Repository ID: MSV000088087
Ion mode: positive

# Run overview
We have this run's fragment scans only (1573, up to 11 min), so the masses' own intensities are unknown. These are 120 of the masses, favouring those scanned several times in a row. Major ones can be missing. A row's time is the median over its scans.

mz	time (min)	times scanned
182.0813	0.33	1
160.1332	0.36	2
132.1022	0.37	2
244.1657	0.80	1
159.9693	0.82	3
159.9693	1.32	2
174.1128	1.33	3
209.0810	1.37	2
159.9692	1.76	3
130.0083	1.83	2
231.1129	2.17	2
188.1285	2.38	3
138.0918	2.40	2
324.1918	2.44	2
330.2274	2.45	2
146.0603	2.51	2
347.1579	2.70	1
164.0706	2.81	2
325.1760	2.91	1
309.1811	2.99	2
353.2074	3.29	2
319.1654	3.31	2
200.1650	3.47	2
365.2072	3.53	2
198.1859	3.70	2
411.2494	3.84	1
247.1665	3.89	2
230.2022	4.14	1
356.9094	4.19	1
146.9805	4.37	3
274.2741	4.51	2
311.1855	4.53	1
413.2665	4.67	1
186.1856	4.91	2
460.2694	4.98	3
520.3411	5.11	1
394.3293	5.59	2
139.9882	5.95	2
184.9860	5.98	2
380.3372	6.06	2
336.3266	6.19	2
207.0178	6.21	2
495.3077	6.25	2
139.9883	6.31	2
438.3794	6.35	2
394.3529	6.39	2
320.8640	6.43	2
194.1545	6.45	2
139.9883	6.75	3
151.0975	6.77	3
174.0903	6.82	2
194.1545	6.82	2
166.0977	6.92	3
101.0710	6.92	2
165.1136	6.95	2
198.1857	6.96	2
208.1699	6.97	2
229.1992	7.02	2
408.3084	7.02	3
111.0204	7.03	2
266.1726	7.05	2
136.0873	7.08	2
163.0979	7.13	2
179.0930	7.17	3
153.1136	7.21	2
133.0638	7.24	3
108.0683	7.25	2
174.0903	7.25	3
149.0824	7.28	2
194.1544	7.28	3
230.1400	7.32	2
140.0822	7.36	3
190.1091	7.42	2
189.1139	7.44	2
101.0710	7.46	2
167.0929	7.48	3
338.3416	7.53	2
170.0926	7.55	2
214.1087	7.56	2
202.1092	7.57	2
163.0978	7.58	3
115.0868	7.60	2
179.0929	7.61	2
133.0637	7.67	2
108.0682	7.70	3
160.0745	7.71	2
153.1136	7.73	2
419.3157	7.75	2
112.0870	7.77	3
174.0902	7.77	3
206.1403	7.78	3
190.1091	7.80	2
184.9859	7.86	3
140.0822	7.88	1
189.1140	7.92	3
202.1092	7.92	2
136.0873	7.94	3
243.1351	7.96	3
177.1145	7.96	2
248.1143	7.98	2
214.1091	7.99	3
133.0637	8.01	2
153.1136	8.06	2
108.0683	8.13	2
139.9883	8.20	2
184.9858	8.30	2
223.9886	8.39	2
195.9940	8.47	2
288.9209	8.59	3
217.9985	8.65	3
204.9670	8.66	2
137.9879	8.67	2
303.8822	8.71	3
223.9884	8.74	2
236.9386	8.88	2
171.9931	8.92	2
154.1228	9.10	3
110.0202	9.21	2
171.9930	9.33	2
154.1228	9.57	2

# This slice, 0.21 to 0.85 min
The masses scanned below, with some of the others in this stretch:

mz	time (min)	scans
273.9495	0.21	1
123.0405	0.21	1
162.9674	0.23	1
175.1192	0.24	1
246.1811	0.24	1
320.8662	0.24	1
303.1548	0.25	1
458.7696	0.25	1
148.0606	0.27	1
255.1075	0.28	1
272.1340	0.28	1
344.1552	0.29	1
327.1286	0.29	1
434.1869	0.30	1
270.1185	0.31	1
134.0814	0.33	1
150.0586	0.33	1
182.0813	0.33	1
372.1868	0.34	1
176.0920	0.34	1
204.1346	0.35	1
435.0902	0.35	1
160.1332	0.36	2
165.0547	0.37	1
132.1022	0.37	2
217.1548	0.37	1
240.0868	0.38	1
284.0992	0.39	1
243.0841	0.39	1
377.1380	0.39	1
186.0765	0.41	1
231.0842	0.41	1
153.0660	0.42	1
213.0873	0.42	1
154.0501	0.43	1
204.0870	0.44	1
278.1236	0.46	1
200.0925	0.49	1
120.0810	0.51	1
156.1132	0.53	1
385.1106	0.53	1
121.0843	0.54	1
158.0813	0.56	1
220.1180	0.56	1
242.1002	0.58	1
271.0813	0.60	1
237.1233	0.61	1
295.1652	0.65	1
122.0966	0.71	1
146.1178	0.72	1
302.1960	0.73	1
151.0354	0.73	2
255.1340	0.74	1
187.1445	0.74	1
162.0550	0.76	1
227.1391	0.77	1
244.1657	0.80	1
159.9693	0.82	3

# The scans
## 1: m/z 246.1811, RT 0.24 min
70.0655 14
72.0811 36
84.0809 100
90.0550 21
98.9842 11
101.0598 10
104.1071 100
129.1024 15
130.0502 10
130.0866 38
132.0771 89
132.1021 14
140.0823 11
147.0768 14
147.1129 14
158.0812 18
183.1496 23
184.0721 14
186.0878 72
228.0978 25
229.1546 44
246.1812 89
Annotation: C11H24N3O3+; most likely C11H23N3O3 as [M+H]+. No structure assigned. This scan alone may not settle the call.
Peak assignments: 70.0655 C4H8N+; 72.0811 C4H10N+; 84.0809 C5H10N+; 90.0550 C3H8NO2+; 101.0598 C5H9O2+; 104.1071 C5H14NO+; 129.1024 C6H13N2O+; 130.0502 C5H8NO3+; 130.0866 C6H12NO2+; 132.0771 C4H10N3O2+; 132.1021 C6H14NO2+; 147.0768 C5H11N2O3+ (loss of C6H13N); 147.1129 C6H15N2O2+ (loss of C5H9NO); 158.0812 C7H12NO3+ (loss of C4H12N2); 183.1496 C10H19N2O+ (loss of CH5NO2); 229.1546 C11H21N2O3+ (loss of NH3); 246.1812 C11H24N3O3+ precursor
Chance of each structure for C11H23N3O3 [M+H]+: Valyllysine, CC(C)C(N)C(=O)NC(CCCCN)C(=O)O 0.31; Lysylvaline, CC(C)C(NC(=O)C(N)CCCCN)C(=O)O 0.04; something else 0.65

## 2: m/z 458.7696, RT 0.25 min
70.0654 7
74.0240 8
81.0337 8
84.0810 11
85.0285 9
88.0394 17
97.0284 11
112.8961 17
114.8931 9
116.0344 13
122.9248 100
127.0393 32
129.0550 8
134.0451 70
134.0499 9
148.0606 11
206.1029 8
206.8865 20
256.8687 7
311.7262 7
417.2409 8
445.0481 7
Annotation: Fragments with one fitting formula: 148.0606 C5H10NO4+, 129.0550 C6H9O3+, 127.0393 C6H7O3+, 116.0344 C4H6NO3+, 97.0284 C5H5O2+, 88.0394 C3H6NO2+, 85.0285 C4H5O2+, 84.0810 C5H10N+, 81.0337 C5H5O+, 74.0240 C2H4NO2+, 70.0654 C4H8N+. No confident formula. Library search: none.

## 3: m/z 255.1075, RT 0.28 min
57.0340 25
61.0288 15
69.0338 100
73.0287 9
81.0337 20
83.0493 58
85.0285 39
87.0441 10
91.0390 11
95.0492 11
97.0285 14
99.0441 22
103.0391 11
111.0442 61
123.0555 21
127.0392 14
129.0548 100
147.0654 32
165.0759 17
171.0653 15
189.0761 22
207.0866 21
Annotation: Ion formula C9H19O8+; adduct and structure open.
Peak assignments: 57.0340 C3H5O+; 61.0288 C2H5O2+; 69.0338 C4H5O+; 73.0287 C3H5O2+; 81.0337 C5H5O+; 83.0493 C5H7O+; 85.0285 C4H5O2+; 87.0441 C4H7O2+; 91.0390 C3H7O3+; 95.0492 C6H7O+; 97.0285 C5H5O2+; 99.0441 C5H7O2+; 103.0391 C4H7O3+; 111.0442 C6H7O2+; 127.0392 C6H7O3+; 129.0548 C6H9O3+; 147.0654 C6H11O4+; 165.0759 C6H13O5+ (loss of C3H6O3); 171.0653 C8H11O4+; 189.0761 C8H13O5+; 207.0866 C8H15O6+ (loss of CH4O2)

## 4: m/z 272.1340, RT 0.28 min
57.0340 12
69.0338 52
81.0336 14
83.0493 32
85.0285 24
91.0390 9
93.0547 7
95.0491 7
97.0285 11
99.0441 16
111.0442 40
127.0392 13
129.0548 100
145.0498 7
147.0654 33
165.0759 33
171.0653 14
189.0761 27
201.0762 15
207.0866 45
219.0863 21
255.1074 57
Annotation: C9H22NO8+; most likely C9H18O8 as [M+NH4]+. No structure assigned.
Peak assignments: 57.0340 C3H5O+; 69.0338 C4H5O+; 81.0336 C5H5O+; 83.0493 C5H7O+; 85.0285 C4H5O2+; 91.0390 C3H7O3+; 93.0547 C3H9O3+; 95.0491 C6H7O+; 97.0285 C5H5O2+; 99.0441 C5H7O2+; 111.0442 C6H7O2+; 127.0392 C6H7O3+; 129.0548 C6H9O3+; 145.0498 C6H9O4+; 147.0654 C6H11O4+; 165.0759 C6H13O5+; 171.0653 C8H11O4+; 189.0761 C8H13O5+; 201.0762 C9H13O5+; 207.0866 C8H15O6+; 219.0863 C9H15O6+ (loss of 2 H2O + NH3); 255.1074 C9H19O8+ (loss of NH3)

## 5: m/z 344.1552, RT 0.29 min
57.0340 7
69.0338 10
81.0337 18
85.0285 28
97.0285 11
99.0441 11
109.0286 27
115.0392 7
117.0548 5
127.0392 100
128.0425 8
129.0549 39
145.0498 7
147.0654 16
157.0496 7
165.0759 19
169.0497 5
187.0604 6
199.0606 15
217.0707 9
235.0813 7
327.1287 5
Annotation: C12H26NO10+; most likely C12H22O10 as [M+NH4]+. No structure assigned.
Peak assignments: 57.0340 C3H5O+; 69.0338 C4H5O+; 81.0337 C5H5O+; 85.0285 C4H5O2+; 97.0285 C5H5O2+; 99.0441 C5H7O2+; 109.0286 C6H5O2+; 115.0392 C5H7O3+; 117.0548 C5H9O3+; 127.0392 C6H7O3+; 129.0549 C6H9O3+; 145.0498 C6H9O4+; 147.0654 C6H11O4+; 157.0496 C7H9O4+; 165.0759 C6H13O5+; 169.0497 C8H9O4+; 187.0604 C8H11O5+; 199.0606 C9H11O5+; 217.0707 C9H13O6+; 235.0813 C9H15O7+; 327.1287 C12H23O10+ (loss of NH3)

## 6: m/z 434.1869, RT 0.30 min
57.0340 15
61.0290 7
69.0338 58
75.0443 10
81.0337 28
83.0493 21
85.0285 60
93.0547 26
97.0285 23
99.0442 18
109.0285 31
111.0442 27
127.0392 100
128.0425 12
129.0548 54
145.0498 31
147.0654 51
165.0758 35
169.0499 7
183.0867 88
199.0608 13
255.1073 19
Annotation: C15H32NO13+; most likely C15H28O13 as [M+NH4]+. No structure assigned.
Peak assignments: 57.0340 C3H5O+; 61.0290 C2H5O2+; 69.0338 C4H5O+; 75.0443 C3H7O2+; 81.0337 C5H5O+; 83.0493 C5H7O+; 85.0285 C4H5O2+; 93.0547 C3H9O3+; 97.0285 C5H5O2+; 99.0442 C5H7O2+; 109.0285 C6H5O2+; 111.0442 C6H7O2+; 127.0392 C6H7O3+; 129.0548 C6H9O3+; 145.0498 C6H9O4+; 147.0654 C6H11O4+; 165.0758 C6H13O5+; 169.0499 C8H9O4+; 183.0867 C6H15O6+; 199.0608 C9H11O5+; 255.1073 C9H19O8+

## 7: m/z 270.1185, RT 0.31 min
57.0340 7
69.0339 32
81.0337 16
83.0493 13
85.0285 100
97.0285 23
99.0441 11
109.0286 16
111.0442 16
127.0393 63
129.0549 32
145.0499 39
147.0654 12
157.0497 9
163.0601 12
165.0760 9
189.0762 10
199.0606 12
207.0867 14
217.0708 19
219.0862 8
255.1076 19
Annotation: C9H20NO8+; most likely C9H16O8 as [M+NH4]+. No structure assigned.
Peak assignments: 57.0340 C3H5O+; 69.0339 C4H5O+; 81.0337 C5H5O+; 83.0493 C5H7O+; 85.0285 C4H5O2+; 97.0285 C5H5O2+; 99.0441 C5H7O2+; 109.0286 C6H5O2+; 111.0442 C6H7O2+; 127.0393 C6H7O3+; 129.0549 C6H9O3+; 145.0499 C6H9O4+; 147.0654 C6H11O4+; 157.0497 C7H9O4+; 163.0601 C6H11O5+; 165.0760 C6H13O5+; 189.0762 C8H13O5+; 199.0606 C9H11O5+; 207.0867 C8H15O6+ (loss of CH5NO2); 217.0708 C9H13O6+ (loss of 2 H2O + NH3)

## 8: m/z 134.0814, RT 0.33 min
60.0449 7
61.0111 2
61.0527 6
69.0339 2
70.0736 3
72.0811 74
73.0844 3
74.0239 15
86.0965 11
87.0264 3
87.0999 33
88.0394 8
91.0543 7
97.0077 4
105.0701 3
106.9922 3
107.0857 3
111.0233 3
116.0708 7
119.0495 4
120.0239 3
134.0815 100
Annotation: Tentative composition C5H12NO3+. This ion alone may not settle the call.
Peak assignments: 60.0449 C2H6NO+ (loss of C3H6O2); 72.0811 C4H10N+ (loss of CH2O3); 74.0239 C2H4NO2+ (loss of C3H8O); 88.0394 C3H6NO2+ (loss of C2H6O); 116.0708 C5H10NO2+ (loss of H2O); 134.0815 C5H12NO3+ precursor

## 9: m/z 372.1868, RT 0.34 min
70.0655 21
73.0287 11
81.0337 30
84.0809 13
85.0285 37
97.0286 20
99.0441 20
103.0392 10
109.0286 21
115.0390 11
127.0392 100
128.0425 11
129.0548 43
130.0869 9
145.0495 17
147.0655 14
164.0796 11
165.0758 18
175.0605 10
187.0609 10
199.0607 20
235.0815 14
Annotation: Tentative composition C14H30NO10+.
Peak assignments: 73.0287 C3H5O2+; 81.0337 C5H5O+; 85.0285 C4H5O2+; 97.0286 C5H5O2+; 99.0441 C5H7O2+; 103.0392 C4H7O3+; 109.0286 C6H5O2+; 115.0390 C5H7O3+; 127.0392 C6H7O3+; 129.0548 C6H9O3+; 145.0495 C6H9O4+; 147.0655 C6H11O4+; 165.0758 C6H13O5+; 175.0605 C7H11O5+; 187.0609 C8H11O5+; 199.0607 C9H11O5+

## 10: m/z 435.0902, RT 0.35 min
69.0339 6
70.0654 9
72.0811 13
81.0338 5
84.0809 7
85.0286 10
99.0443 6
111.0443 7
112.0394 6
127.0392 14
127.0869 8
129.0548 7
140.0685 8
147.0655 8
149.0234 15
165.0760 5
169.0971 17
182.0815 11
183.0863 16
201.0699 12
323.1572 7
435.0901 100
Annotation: Fragments with one fitting formula: 169.0971 C8H13N2O2+, 165.0760 C6H13O5+, 147.0655 C6H11O4+, 129.0548 C6H9O3+, 127.0869 C6H11N2O+, 127.0392 C6H7O3+, 112.0394 C5H6NO2+, 111.0443 C6H7O2+, 99.0443 C5H7O2+, 85.0286 C4H5O2+, 84.0809 C5H10N+, 81.0338 C5H5O+, 72.0811 C4H10N+, 70.0654 C4H8N+, 69.0339 C4H5O+. No confident formula. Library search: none.

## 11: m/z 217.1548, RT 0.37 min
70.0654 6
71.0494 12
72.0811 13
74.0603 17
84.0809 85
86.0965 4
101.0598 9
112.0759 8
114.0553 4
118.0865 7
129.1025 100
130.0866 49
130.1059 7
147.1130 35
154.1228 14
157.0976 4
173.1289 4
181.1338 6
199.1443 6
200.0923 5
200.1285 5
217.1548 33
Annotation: Level 2: Lys-C4:0 | C10H20N2O3 | [M+H]+ | C(=O)(O)C(CCCCN)NC(=O)CCC Ambiguous: C4:0 N-Acyl Lysine (CCCC(=O)NCCCCC(N)C(=O)O) fits too.
Peak assignments: 70.0654 C4H8N+; 71.0494 C4H7O+; 72.0811 C4H10N+; 74.0603 C3H8NO+; 84.0809 C5H10N+; 86.0965 C5H12N+; 112.0759 C6H10NO+; 129.1025 C6H13N2O+ (loss of C4H8O2); 130.0866 C6H12NO2+ (loss of C4H9NO); 147.1130 C6H15N2O2+ (loss of C4H6O); 154.1228 C9H16NO+ (loss of CH5NO2); 181.1338 C10H17N2O+ (loss of 2 H2O); 199.1443 C10H19N2O2+ (loss of H2O); 200.1285 C10H18NO3+ (loss of NH3); 217.1548 C10H21N2O3+ precursor

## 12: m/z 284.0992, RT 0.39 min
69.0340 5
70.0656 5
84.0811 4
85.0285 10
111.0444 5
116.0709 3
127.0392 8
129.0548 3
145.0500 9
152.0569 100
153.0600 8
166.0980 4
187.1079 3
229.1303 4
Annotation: C10H14N5O5+; most likely C10H13N5O5 as [M+H]+. No structure assigned.
Peak assignments: 69.0340 C4H5O+; 70.0656 C4H8N+; 85.0285 C4H5O2+; 111.0444 C6H7O2+; 127.0392 C6H7O3+; 145.0500 C6H9O4+; 152.0569 C5H6N5O+
Chance of each structure for C10H13N5O5 [M+H]+: Guanosine, Nc1nc2c(ncn2C2OC(CO)C(O)C2O)c(=O)[nH]1 0.18; Crotonoside, Nc1nc(O)nc2c1ncn2C1OC(CO)C(O)C1O 0.04; something else 0.78

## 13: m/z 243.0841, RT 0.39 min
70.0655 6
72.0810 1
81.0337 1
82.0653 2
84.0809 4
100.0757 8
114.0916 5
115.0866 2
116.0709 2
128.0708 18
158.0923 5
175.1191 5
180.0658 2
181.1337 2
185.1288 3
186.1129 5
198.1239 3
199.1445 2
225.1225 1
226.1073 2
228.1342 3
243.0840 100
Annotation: Fragments with one fitting formula: 100.0757 C5H10NO+, 84.0809 C5H10N+, 82.0653 C5H8N+, 81.0337 C5H5O+, 72.0810 C4H10N+, 70.0655 C4H8N+. No confident formula. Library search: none.

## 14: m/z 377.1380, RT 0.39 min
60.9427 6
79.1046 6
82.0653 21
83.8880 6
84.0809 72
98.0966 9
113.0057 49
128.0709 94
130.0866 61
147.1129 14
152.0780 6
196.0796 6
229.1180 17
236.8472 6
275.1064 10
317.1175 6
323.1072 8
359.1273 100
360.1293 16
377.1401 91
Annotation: Mass differences fit H2O to 359.1273. Candidate ion formulas, none certain: C15H25N2O7S+ 0.75. The first would be C15H24N2O7S as [M+H]+. Under C15H25N2O7S+: assigned product ions: 359.1273 C15H23N2O6S+, 323.1072 C15H19N2O4S+, 317.1175 C13H21N2O5S+, 275.1064 C11H19N2O4S+, 229.1180 C10H17N2O4+, 196.0796 C10H14NOS+, 147.1129 C6H15N2O2+, 130.0866 C6H12NO2+, 128.0709 C6H10NO2+, 113.0057 C5H5OS+, 98.0966 C6H12N+, 84.0809 C5H10N+, 82.0653 C5H8N+. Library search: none.

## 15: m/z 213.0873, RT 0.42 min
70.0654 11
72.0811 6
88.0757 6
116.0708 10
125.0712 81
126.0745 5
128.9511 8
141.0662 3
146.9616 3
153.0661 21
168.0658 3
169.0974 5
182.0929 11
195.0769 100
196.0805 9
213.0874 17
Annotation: C9H13N2O4+; most likely C9H12N2O4 as [M+H]+. No structure assigned.
Peak assignments: 70.0654 C4H8N+; 72.0811 C4H10N+; 88.0757 C4H10NO+; 116.0708 C5H10NO2+ (loss of C4H3NO2); 125.0712 C6H9N2O+ (loss of C3H4O3); 153.0661 C7H9N2O2+ (loss of C2H4O2); 169.0974 C8H13N2O2+ (loss of CO2); 195.0769 C9H11N2O3+ (loss of H2O); 213.0874 C9H13N2O4+ precursor
Chance of each structure for C9H12N2O4 [M+H]+: O=C(O)CC1NC(=O)C2CCCN2C1=O 0.13; something else 0.87

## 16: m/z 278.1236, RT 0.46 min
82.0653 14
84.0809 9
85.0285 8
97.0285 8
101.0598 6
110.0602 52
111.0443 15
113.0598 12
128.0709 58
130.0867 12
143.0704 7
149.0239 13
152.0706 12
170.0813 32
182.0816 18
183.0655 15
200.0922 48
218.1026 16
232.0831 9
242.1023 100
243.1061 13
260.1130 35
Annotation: C11H20NO7+; most likely C11H19NO7 as [M+H]+. No structure assigned.
Peak assignments: 82.0653 C5H8N+; 84.0809 C5H10N+; 85.0285 C4H5O2+; 97.0285 C5H5O2+; 101.0598 C5H9O2+; 110.0602 C6H8NO+; 111.0443 C6H7O2+; 113.0598 C6H9O2+; 128.0709 C6H10NO2+; 130.0867 C6H12NO2+; 143.0704 C7H11O3+; 149.0239 C8H5O3+; 152.0706 C8H10NO2+; 170.0813 C8H12NO3+; 182.0816 C9H12NO3+; 183.0655 C9H11O4+; 200.0922 C9H14NO4+ (loss of C2H6O3); 218.1026 C9H16NO5+ (loss of C2H4O2); 242.1023 C11H16NO5+ (loss of 2 H2O); 260.1130 C11H18NO6+ (loss of H2O)

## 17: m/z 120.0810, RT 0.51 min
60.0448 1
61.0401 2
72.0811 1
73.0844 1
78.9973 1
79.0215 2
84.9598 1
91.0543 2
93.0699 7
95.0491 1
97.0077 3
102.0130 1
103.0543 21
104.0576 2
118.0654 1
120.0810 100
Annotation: Ion formula C8H10N+; adduct and structure open.
Peak assignments: 91.0543 C7H7+ (loss of CH3N); 93.0699 C7H9+ (loss of HCN); 103.0543 C8H7+ (loss of NH3); 120.0810 C8H10N+ precursor

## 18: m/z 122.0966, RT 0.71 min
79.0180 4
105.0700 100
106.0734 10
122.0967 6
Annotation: Ion formula C8H12N+; adduct and structure open.
Peak assignments: 105.0700 C8H9+ (loss of NH3); 122.0967 C8H12N+ precursor

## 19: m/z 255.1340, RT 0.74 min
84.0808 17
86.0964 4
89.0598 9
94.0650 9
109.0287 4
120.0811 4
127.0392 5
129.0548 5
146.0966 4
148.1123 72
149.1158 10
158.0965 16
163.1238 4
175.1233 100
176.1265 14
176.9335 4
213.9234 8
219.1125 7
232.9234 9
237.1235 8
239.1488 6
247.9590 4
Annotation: [M+H]+ of C12H18N2O4; best candidate, uncertain: pyrraline, NC(CCCCn1c(C=O)ccc1CO)C(=O)O.
Peak assignments: 84.0808 C5H10N+; 89.0598 C4H9O2+; 94.0650 C6H8N+; 109.0287 C6H5O2+; 120.0811 C8H10N+; 127.0392 C6H7O3+; 129.0548 C6H9O3+; 148.1123 C10H14N+; 158.0965 C11H12N+; 163.1238 C10H15N2+ (loss of C2H4O4); 175.1233 C11H15N2+ (loss of CH4O4); 219.1125 C12H15N2O2+ (loss of 2 H2O); 237.1235 C12H17N2O3+ (loss of H2O)
Chance of each structure for C12H18N2O4 [M+H]+: pyrraline, NC(CCCCn1c(C=O)ccc1CO)C(=O)O 0.68; NC(CCCCc1cc(CO)[nH]c1C=O)C(=O)O 0.04; something else 0.28

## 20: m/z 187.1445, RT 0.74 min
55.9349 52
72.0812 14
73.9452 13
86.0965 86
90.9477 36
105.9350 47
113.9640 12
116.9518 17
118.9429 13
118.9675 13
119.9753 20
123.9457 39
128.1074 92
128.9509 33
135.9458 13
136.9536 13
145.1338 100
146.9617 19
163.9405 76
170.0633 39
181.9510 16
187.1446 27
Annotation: C9H18N2O2, seen as [M+H]+; assigned to N-(5-acetamidopentyl)acetamide, CC(=O)NCCCCCNC(C)=O. Much of the strong signal is not assigned to this ion.

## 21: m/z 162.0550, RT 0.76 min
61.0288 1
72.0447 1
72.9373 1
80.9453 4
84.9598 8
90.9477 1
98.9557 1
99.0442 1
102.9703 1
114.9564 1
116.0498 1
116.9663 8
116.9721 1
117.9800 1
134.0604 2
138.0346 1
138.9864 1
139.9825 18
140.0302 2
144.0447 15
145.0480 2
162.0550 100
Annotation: Reads as magnesium adduct ion (MgC3H12N3OS+).

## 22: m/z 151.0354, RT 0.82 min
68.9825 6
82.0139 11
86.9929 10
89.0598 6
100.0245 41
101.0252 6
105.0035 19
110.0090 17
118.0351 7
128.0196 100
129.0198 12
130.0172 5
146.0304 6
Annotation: Reads as magnesium adduct ion (MgC5H7N2O2+).

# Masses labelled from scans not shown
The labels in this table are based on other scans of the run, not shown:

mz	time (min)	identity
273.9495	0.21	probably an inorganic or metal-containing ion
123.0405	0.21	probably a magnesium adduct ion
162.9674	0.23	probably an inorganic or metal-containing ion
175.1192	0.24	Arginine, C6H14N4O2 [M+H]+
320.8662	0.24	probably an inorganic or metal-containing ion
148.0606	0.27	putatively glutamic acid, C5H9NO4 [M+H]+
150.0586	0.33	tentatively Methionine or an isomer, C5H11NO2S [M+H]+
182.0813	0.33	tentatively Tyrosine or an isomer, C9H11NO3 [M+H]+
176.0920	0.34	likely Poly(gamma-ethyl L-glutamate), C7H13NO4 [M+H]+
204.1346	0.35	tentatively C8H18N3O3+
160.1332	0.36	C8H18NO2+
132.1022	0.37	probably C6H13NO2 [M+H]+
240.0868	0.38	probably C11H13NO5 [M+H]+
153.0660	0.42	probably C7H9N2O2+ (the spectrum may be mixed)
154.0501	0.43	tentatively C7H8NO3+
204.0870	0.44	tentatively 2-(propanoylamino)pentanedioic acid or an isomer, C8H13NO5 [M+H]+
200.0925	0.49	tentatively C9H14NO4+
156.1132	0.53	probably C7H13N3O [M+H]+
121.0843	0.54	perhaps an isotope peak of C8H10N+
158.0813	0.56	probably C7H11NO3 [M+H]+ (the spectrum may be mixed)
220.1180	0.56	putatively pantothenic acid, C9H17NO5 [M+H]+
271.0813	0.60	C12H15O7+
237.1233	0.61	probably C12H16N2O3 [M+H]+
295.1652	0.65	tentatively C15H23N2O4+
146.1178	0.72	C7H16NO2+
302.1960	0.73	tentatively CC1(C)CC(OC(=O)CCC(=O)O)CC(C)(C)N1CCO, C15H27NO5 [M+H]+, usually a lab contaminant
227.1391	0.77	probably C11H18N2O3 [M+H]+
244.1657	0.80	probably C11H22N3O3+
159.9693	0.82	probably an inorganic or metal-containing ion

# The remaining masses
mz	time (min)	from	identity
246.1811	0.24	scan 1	probably C11H23N3O3 [M+H]+
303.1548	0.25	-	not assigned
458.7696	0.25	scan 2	not assigned
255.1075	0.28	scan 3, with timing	probably [M+H]+ of the molecule that gives 272.1340 (C9H18O8)
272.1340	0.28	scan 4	probably C9H18O8 [M+NH4]+
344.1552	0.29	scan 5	probably C12H22O10 [M+NH4]+
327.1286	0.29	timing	probably [M+H]+ of the molecule that gives 344.1552 (C12H22O10)
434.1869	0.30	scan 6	probably C15H28O13 [M+NH4]+
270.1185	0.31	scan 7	probably C9H16O8 [M+NH4]+
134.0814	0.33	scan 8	tentatively C5H12NO3+
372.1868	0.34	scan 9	tentatively C14H30NO10+
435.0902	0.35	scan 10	not assigned
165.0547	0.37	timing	probably [M+H-NH3]+ of the molecule that gives 182.0813 (tentatively Tyrosine or an isomer)
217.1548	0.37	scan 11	putatively Lys-C4:0 or an isomer, C10H20N2O3 [M+H]+
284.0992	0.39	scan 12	probably C10H13N5O5 [M+H]+
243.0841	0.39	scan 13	not assigned
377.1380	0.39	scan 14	not assigned
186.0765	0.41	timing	probably [M+H-H2O]+ of the molecule that gives 204.0870 (tentatively 2-(propanoylamino)pentanedioic acid or an isomer)
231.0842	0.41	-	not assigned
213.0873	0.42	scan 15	probably C9H12N2O4 [M+H]+
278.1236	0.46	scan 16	probably C11H19NO7 [M+H]+
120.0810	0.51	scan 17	C8H10N+
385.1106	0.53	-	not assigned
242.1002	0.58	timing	probably [M+Na]+ of the molecule that gives 220.1180 (putatively pantothenic acid)
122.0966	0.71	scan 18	C8H12N+
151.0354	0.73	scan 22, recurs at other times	probably a magnesium adduct ion (perhaps background, or a peak's tail)
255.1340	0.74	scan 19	tentatively pyrraline, C12H18N2O4 [M+H]+
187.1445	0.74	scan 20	likely N-(5-acetamidopentyl)acetamide, C9H18N2O2 [M+H]+ (the spectrum may be mixed)
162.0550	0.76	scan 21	probably a magnesium adduct ion

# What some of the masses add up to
- At 0.28 min, 2 masses probably come from one molecule, C9H18O8: 272.1340 [M+NH4]+ and 255.1075 [M+H]+.
- At 0.29 min, 2 masses probably come from one molecule, C12H22O10: 344.1552 [M+NH4]+ and 327.1286 [M+H]+.
- At 0.33 min, 2 masses probably come from one molecule, tentatively Tyrosine or an isomer (C9H11NO3): 182.0813 [M+H]+ and 165.0547 [M+H-NH3]+.
- At 0.44 min, 2 masses probably come from one molecule, tentatively 2-(propanoylamino)pentanedioic acid or an isomer (C8H13NO5): 204.0870 [M+H]+ and 186.0765 [M+H-H2O]+.
- At 0.56 min, 2 masses probably come from one molecule, putatively pantothenic acid (C9H17NO5): 220.1180 [M+H]+ and 242.1002 [M+Na]+.